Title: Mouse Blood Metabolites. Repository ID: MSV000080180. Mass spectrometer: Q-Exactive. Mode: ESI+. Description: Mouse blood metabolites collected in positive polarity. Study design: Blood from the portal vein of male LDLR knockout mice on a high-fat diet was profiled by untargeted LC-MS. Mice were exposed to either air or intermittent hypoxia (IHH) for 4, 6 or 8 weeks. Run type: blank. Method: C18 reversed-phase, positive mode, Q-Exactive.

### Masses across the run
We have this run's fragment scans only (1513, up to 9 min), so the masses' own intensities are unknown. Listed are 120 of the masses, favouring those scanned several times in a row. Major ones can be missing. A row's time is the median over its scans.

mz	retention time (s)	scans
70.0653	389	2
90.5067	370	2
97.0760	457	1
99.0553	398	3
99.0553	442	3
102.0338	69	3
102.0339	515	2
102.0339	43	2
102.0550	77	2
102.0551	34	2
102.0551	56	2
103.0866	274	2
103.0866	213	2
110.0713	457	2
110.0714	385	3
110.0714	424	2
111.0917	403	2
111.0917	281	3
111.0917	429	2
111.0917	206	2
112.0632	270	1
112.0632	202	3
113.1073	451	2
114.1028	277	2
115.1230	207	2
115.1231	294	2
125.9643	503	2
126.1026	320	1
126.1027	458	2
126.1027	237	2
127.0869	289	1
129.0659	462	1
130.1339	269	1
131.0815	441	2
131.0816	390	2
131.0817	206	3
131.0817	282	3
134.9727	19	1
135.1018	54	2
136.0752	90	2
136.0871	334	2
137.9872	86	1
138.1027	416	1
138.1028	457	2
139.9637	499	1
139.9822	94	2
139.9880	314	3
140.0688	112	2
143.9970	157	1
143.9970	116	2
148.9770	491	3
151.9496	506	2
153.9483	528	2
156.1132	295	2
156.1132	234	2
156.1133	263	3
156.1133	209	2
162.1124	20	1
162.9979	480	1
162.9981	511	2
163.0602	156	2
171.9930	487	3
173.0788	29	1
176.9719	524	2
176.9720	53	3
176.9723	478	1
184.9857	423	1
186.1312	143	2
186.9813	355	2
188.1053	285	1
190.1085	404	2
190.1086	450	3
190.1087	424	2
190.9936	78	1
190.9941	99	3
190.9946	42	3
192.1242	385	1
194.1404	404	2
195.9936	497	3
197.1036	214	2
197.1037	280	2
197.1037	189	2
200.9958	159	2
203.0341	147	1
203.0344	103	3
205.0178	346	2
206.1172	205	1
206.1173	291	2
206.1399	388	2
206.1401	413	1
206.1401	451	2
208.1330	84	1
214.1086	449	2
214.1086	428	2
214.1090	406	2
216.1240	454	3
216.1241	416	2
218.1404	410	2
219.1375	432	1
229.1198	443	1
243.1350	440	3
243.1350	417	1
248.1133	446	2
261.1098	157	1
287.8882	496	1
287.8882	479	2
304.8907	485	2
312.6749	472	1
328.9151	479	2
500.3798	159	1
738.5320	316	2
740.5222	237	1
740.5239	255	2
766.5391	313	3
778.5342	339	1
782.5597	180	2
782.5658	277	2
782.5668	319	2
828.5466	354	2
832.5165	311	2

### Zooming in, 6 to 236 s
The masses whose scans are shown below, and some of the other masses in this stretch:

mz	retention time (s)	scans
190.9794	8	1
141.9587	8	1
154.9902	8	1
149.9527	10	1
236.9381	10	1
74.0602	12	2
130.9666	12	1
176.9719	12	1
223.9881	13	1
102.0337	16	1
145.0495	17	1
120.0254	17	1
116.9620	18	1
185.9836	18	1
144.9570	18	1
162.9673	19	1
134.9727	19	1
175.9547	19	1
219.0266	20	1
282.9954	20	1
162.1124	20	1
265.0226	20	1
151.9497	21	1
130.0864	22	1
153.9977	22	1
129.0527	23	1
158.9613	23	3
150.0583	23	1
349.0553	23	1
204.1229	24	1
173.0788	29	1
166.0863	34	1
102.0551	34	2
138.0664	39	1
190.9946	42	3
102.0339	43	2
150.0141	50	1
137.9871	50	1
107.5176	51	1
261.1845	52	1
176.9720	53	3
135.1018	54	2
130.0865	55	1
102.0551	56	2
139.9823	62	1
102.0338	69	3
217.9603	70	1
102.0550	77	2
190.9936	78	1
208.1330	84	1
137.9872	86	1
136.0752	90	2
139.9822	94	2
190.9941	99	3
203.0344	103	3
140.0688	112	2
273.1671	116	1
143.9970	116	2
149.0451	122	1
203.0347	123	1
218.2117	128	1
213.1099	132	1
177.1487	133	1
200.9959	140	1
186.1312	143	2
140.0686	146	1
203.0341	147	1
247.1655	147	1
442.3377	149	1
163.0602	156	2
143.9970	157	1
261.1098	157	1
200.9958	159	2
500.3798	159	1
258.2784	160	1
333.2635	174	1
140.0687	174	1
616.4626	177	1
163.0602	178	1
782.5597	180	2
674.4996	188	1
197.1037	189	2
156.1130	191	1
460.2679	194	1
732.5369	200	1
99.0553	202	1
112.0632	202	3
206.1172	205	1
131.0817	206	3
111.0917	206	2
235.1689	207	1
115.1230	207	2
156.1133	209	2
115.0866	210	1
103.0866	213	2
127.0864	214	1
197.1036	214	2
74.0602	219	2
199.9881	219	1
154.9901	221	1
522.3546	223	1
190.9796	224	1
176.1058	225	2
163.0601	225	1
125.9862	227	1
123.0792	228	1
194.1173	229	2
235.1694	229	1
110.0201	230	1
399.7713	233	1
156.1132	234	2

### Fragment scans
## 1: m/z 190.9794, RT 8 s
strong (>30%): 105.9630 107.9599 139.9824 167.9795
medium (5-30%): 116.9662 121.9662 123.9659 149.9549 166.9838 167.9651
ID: Likely inorganic or metal-containing ion.

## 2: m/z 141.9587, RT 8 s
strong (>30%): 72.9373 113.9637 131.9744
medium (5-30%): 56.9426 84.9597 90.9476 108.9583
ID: Likely inorganic or metal-containing ion.

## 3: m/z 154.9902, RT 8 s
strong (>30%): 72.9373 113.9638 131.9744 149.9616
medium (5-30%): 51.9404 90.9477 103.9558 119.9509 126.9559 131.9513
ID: Likely inorganic or metal-containing ion.

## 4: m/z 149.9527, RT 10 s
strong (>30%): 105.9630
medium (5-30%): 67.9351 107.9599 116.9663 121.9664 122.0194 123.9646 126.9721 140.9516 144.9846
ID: Likely inorganic or metal-containing ion.

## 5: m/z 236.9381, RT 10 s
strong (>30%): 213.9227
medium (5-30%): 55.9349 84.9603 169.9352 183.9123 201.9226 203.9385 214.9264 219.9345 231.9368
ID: Likely inorganic or metal-containing ion.

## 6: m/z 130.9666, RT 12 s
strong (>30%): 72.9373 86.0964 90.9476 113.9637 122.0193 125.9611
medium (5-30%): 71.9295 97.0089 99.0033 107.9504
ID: Probably not a sample metabolite as such: iron adduct ion, FeC2H5NO2+.

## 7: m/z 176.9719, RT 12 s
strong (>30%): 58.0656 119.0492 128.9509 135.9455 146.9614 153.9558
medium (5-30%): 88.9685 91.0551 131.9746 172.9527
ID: Likely inorganic or metal-containing ion.

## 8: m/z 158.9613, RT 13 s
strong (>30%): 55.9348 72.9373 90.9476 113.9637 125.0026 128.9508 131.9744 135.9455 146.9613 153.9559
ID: Likely salt cluster ion.

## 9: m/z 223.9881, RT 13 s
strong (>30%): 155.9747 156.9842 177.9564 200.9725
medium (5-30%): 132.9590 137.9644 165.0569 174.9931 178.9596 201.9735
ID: Likely inorganic or metal-containing ion.

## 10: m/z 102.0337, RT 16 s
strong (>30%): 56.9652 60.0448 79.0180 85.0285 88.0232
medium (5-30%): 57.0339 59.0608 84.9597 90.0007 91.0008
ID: No confident formula. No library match.

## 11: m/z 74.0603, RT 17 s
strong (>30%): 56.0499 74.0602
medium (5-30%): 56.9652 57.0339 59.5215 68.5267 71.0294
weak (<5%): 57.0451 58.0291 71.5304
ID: Precursor loses NH3 to 57.0339, H2O to 56.0499. C3H8NO+; most likely C3H7NO as [M+H]+. No structure assigned.
Possible structures for C3H7NO [M+H]+ (probability): 0.39 Aminoacetone, CC(=O)CN | 0.04 Propanamide, CCC(N)=O | 0.03 3-Aminopropanal, NCCC=O | 0.54 something else

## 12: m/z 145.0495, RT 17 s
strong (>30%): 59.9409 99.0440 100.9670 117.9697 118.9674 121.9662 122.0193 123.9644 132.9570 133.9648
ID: Precursor loses CH2O2 to 99.0440. Ion formula C6H9O4+; adduct and structure open. Some main peaks are unassigned, so the spectrum may be mixed.

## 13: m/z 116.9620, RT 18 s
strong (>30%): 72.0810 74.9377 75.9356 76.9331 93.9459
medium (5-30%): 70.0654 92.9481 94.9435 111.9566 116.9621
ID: Likely inorganic or metal-containing ion.

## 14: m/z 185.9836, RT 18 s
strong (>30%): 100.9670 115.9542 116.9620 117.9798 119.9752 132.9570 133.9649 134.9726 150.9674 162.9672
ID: Likely inorganic or metal-containing ion.

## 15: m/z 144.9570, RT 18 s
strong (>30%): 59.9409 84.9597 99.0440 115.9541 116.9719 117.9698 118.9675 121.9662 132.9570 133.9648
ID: Likely inorganic or metal-containing ion.

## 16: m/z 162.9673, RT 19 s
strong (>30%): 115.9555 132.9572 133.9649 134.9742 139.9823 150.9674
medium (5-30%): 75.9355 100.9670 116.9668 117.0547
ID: Likely inorganic or metal-containing ion.

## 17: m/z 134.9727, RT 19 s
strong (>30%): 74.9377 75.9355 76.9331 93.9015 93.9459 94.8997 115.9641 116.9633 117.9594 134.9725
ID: Likely inorganic or metal-containing ion.

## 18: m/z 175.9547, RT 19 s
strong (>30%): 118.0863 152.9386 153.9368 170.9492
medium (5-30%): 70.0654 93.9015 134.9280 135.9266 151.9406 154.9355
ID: Likely inorganic or metal-containing ion.

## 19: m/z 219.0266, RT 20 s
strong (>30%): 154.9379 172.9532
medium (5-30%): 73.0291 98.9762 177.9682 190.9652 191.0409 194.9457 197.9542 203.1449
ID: Likely inorganic or metal-containing ion.

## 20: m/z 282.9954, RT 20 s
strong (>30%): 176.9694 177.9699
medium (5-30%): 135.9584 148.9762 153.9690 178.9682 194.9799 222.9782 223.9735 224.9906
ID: Likely inorganic or metal-containing ion.

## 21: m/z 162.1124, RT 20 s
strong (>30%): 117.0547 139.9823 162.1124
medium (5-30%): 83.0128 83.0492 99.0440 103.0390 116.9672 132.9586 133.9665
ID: Precursor loses C2H7N to 117.0547, C3H9N to 103.0390. Fragment formulas: 117.0547 C5H9O3+, 103.0390 C4H7O3+, 83.0492 C5H7O+, 83.0128 C4H3O2+. Ion formula C7H16NO3+; adduct and structure open. Some main peaks are unassigned, so the spectrum may be mixed.

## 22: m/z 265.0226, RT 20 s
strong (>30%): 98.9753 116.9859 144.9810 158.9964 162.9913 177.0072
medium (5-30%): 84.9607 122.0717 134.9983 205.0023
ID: Probably not a sample metabolite as such: calcium adduct ion, CaC7H13O8+.

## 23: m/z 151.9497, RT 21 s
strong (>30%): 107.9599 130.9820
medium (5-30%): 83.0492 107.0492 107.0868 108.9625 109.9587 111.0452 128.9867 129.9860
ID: Likely inorganic or metal-containing ion. This scan alone may not settle the call.

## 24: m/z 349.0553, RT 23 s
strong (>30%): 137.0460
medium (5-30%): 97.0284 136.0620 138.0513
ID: [M+H]+ of C10H13N4O8P; best candidate, uncertain: Inosine-5'-monophosphate, O=c1nc[nH]c2c1ncn2C1OC(COP(=O)(O)O)C(O)C1O. Likely class: Purine nucleotides.
Possible structures for C10H13N4O8P [M+H]+ (probability): 0.68 Inosine-5'-monophosphate, O=c1nc[nH]c2c1ncn2C1OC(COP(=O)(O)O)C(O)C1O | 0.32 something else

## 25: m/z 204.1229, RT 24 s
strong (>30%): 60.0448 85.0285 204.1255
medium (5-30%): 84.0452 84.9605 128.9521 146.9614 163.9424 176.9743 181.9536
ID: Ion formula C9H18NO4+; adduct and structure open. This scan alone may not settle the call.

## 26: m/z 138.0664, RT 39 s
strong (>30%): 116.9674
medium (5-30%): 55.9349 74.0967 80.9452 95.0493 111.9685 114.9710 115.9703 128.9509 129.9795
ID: Best ion formula, uncertain: C6H8N3O+. This spectrum alone may not be enough to confirm it. Some main peaks are unassigned, so the spectrum may be mixed.

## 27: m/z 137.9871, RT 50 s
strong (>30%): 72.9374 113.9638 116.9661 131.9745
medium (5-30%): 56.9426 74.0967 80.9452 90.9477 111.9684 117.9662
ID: Likely inorganic or metal-containing ion.

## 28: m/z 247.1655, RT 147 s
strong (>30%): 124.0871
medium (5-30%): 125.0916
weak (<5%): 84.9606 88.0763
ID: Ion formula C12H19N6+; adduct and structure open.

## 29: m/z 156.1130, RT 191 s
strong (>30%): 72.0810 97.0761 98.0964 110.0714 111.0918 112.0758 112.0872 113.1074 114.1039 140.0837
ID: Precursor loses HNCO to 113.1074, CH3NO to 111.0918, C2H6O to 110.0714. Ion formula C7H14N3O+; adduct and structure open.

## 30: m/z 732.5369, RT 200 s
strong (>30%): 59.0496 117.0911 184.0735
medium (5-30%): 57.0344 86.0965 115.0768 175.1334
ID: Fragments with one fitting formula: 117.0911 C6H13O2+, 86.0965 C5H12N+, 59.0496 C3H7O+. No confident formula. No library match.

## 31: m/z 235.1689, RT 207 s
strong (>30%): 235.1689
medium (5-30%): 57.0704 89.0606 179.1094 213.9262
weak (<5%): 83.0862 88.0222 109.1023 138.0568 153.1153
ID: [M+H]+ of C15H22O2; a weak lead is 3,5-Ditert-butyl-4-hydroxybenzaldehyde, CC(C)(C)c1cc(C=O)cc(C(C)(C)C)c1O or something close to it.

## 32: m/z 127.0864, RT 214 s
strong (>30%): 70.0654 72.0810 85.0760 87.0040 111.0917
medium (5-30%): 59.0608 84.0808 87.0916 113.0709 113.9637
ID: Ion formula C6H11N2O+; adduct and structure open.

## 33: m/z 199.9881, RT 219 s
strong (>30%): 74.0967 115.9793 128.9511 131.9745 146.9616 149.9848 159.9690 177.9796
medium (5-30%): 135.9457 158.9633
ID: Likely inorganic or metal-containing ion.

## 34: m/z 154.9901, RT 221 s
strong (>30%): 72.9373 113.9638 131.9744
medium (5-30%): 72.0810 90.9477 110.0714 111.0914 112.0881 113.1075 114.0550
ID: Likely inorganic or metal-containing ion.

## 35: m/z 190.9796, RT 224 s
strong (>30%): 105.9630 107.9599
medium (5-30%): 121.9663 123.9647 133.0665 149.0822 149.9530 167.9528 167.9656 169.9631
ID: Likely inorganic or metal-containing ion.

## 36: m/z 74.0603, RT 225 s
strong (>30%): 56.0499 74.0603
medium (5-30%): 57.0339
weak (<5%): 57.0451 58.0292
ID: Precursor loses NH3 to 57.0339, H2O to 56.0499. Fragments: 58.0292 C2H4NO+, 57.0339 C3H5O+, 56.0499 C3H6N+. C3H8NO+; most likely C3H7NO as [M+H]+. No structure assigned.
Possible structures for C3H7NO [M+H]+ (probability): 0.42 Aminoacetone, CC(=O)CN | 0.06 Acetone oxime, CC(C)=NO | 0.03 N-Methylacetamide, CNC(C)=O | 0.03 3-Aminopropanal, NCCC=O | 0.46 something else

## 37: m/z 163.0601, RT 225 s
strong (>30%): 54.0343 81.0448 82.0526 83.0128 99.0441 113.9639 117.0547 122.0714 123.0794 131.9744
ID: Precursor loses CH2O2 to 117.0547, CH2O2 + H2O to 99.0441. Best ion formula, uncertain: C6H11O5+. This spectrum alone may not be enough to confirm it. Some main peaks are unassigned, so the spectrum may be mixed.

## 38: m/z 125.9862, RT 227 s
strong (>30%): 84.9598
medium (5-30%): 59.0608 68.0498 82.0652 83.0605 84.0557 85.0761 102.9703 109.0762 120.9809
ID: No confident formula. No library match.

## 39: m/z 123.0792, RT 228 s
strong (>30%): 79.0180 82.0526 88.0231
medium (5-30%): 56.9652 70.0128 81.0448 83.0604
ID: Best ion formula, uncertain: C8H11O+. Some main peaks are unassigned, so the spectrum may be mixed.

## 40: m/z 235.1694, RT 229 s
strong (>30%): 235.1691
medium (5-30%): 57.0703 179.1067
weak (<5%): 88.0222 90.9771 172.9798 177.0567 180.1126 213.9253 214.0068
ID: Precursor loses C4H8 to 179.1067. [M+H]+ of C15H22O2; best candidate, uncertain: 3,5-Ditert-butyl-4-hydroxybenzaldehyde, CC(C)(C)c1cc(C=O)cc(C(C)(C)C)c1O. This scan alone may not settle the call.
Possible structures for C15H22O2 [M+H]+ (probability): 0.65 3,5-Ditert-butyl-4-hydroxybenzaldehyde, CC(C)(C)c1cc(C=O)cc(C(C)(C)C)c1O | 0.17 3,5-Di-tert-butylsalicylaldehyde, CC(C)(C)c1cc(C=O)c(O)c(C(C)(C)C)c1 | 0.03 3,5-Di-tert-butylbenzoic acid, CC(C)(C)c1cc(C(=O)O)cc(C(C)(C)C)c1 | 0.15 something else

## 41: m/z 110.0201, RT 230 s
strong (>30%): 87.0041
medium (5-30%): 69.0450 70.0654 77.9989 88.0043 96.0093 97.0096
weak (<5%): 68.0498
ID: Likely inorganic or metal-containing ion.

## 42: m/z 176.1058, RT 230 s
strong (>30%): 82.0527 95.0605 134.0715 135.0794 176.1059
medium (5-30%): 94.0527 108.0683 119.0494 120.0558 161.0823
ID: Fragments with one fitting formula: 161.0823 C8H9N4+, 134.0715 C7H8N3+, 120.0558 C6H6N3+. No confident formula. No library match.

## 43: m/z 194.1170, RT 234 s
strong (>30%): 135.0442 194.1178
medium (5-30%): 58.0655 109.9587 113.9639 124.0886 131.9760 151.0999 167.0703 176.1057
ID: Ion formula C11H16NO2+; adduct and structure open.
Possible structures for C11H16NO2 [M]+ (probability): 0.22 (4-carboxyphenyl)methyl-trimethylazanium, C[N+](C)(C)Cc1ccc(C(=O)O)cc1 | 0.06 (3-carboxyphenyl)methyl-trimethylazanium, C[N+](C)(C)Cc1cccc(C(=O)O)c1 | 0.72 something else

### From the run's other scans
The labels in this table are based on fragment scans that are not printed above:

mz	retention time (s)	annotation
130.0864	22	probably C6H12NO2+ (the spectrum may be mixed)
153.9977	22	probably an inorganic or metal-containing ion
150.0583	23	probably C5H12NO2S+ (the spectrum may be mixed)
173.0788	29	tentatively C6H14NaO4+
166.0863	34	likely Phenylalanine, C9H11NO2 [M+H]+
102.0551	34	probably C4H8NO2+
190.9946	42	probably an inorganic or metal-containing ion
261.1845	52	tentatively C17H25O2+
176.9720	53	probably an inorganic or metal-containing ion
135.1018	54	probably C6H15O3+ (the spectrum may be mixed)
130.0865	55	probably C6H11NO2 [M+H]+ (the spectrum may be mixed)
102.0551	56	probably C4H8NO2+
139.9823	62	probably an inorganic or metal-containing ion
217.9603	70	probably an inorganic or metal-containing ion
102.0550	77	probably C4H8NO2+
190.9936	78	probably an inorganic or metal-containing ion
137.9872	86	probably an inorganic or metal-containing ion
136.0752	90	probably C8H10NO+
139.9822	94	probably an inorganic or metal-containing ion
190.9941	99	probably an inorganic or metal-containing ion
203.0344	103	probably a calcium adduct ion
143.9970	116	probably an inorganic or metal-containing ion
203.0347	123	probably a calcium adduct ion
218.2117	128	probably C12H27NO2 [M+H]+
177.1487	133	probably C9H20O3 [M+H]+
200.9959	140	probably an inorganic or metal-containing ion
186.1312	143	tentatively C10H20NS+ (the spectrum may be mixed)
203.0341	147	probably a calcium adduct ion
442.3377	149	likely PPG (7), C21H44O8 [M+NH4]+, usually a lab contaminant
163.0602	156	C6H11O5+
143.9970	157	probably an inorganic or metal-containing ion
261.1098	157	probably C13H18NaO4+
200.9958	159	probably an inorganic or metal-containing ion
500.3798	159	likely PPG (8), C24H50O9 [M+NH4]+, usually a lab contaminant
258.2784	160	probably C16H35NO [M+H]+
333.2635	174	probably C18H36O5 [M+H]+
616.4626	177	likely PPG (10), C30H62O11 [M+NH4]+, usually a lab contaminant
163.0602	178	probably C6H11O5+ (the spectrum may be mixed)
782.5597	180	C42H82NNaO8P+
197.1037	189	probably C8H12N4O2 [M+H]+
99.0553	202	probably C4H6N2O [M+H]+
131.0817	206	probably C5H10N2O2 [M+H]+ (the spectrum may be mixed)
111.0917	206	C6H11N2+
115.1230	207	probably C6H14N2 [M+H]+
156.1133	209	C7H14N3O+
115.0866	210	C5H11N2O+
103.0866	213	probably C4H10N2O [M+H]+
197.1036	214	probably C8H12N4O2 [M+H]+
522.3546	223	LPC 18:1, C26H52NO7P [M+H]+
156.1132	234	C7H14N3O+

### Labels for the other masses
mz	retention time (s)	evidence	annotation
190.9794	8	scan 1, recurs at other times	probably an inorganic or metal-containing ion (perhaps background, or a peak's tail)
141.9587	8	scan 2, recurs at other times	probably an inorganic or metal-containing ion (perhaps background, or a peak's tail)
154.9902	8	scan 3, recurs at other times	probably an inorganic or metal-containing ion (perhaps background, or a peak's tail)
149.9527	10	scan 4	probably an inorganic or metal-containing ion
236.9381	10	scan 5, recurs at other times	probably an inorganic or metal-containing ion (perhaps background, or a peak's tail)
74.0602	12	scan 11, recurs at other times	probably C3H7NO [M+H]+ (perhaps background, or a peak's tail)
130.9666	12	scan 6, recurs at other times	probably an iron adduct ion (perhaps background, or a peak's tail)
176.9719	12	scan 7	probably an inorganic or metal-containing ion
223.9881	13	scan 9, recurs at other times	probably an inorganic or metal-containing ion (perhaps background, or a peak's tail)
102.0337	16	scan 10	unknown
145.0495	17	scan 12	probably C6H9O4+ (the spectrum may be mixed)
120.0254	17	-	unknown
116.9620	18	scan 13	probably an inorganic or metal-containing ion
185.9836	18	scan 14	probably an inorganic or metal-containing ion
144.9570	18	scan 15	probably an inorganic or metal-containing ion
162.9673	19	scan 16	probably an inorganic or metal-containing ion
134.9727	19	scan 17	probably an inorganic or metal-containing ion
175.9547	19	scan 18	probably an inorganic or metal-containing ion
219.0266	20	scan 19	probably an inorganic or metal-containing ion
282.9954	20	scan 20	probably an inorganic or metal-containing ion
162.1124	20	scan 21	probably C7H16NO3+ (the spectrum may be mixed)
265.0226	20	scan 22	probably a calcium adduct ion
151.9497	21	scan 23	probably an inorganic or metal-containing ion
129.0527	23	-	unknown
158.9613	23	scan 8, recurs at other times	probably a salt cluster ion (perhaps background, or a peak's tail)
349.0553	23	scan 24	tentatively Inosine-5'-monophosphate, C10H13N4O8P [M+H]+
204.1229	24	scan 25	probably C9H18NO4+
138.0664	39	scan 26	tentatively C6H8N3O+ (the spectrum may be mixed)
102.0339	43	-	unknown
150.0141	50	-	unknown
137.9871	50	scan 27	probably an inorganic or metal-containing ion
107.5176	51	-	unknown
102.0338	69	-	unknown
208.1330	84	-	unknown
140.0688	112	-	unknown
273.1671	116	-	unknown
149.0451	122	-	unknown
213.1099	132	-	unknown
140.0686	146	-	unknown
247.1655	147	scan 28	C12H19N6+
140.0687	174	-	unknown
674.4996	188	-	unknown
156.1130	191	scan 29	C7H14N3O+
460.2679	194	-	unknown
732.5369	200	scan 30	unknown
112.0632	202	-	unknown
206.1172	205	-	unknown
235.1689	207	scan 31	tentatively 3,5-Ditert-butyl-4-hydroxybenzaldehyde or an isomer, C15H22O2 [M+H]+, usually a lab contaminant
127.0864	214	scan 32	C6H11N2O+
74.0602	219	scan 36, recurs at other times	probably C3H7NO [M+H]+ (perhaps background, or a peak's tail)
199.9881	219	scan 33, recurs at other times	probably an inorganic or metal-containing ion (perhaps background, or a peak's tail)
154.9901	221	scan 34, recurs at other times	probably an inorganic or metal-containing ion (perhaps background, or a peak's tail)
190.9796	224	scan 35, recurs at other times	probably an inorganic or metal-containing ion (perhaps background, or a peak's tail)
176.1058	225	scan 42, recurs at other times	unknown (perhaps background, or a peak's tail)
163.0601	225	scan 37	tentatively C6H11O5+ (the spectrum may be mixed)
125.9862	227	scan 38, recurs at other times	unknown (perhaps background, or a peak's tail)
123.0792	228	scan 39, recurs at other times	tentatively C8H11O+ (the spectrum may be mixed) (perhaps background, or a peak's tail)
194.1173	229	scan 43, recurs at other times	C11H16NO2+ (perhaps background, or a peak's tail)
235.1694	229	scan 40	tentatively 3,5-Ditert-butyl-4-hydroxybenzaldehyde, C15H22O2 [M+H]+, usually a lab contaminant
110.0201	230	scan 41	probably an inorganic or metal-containing ion
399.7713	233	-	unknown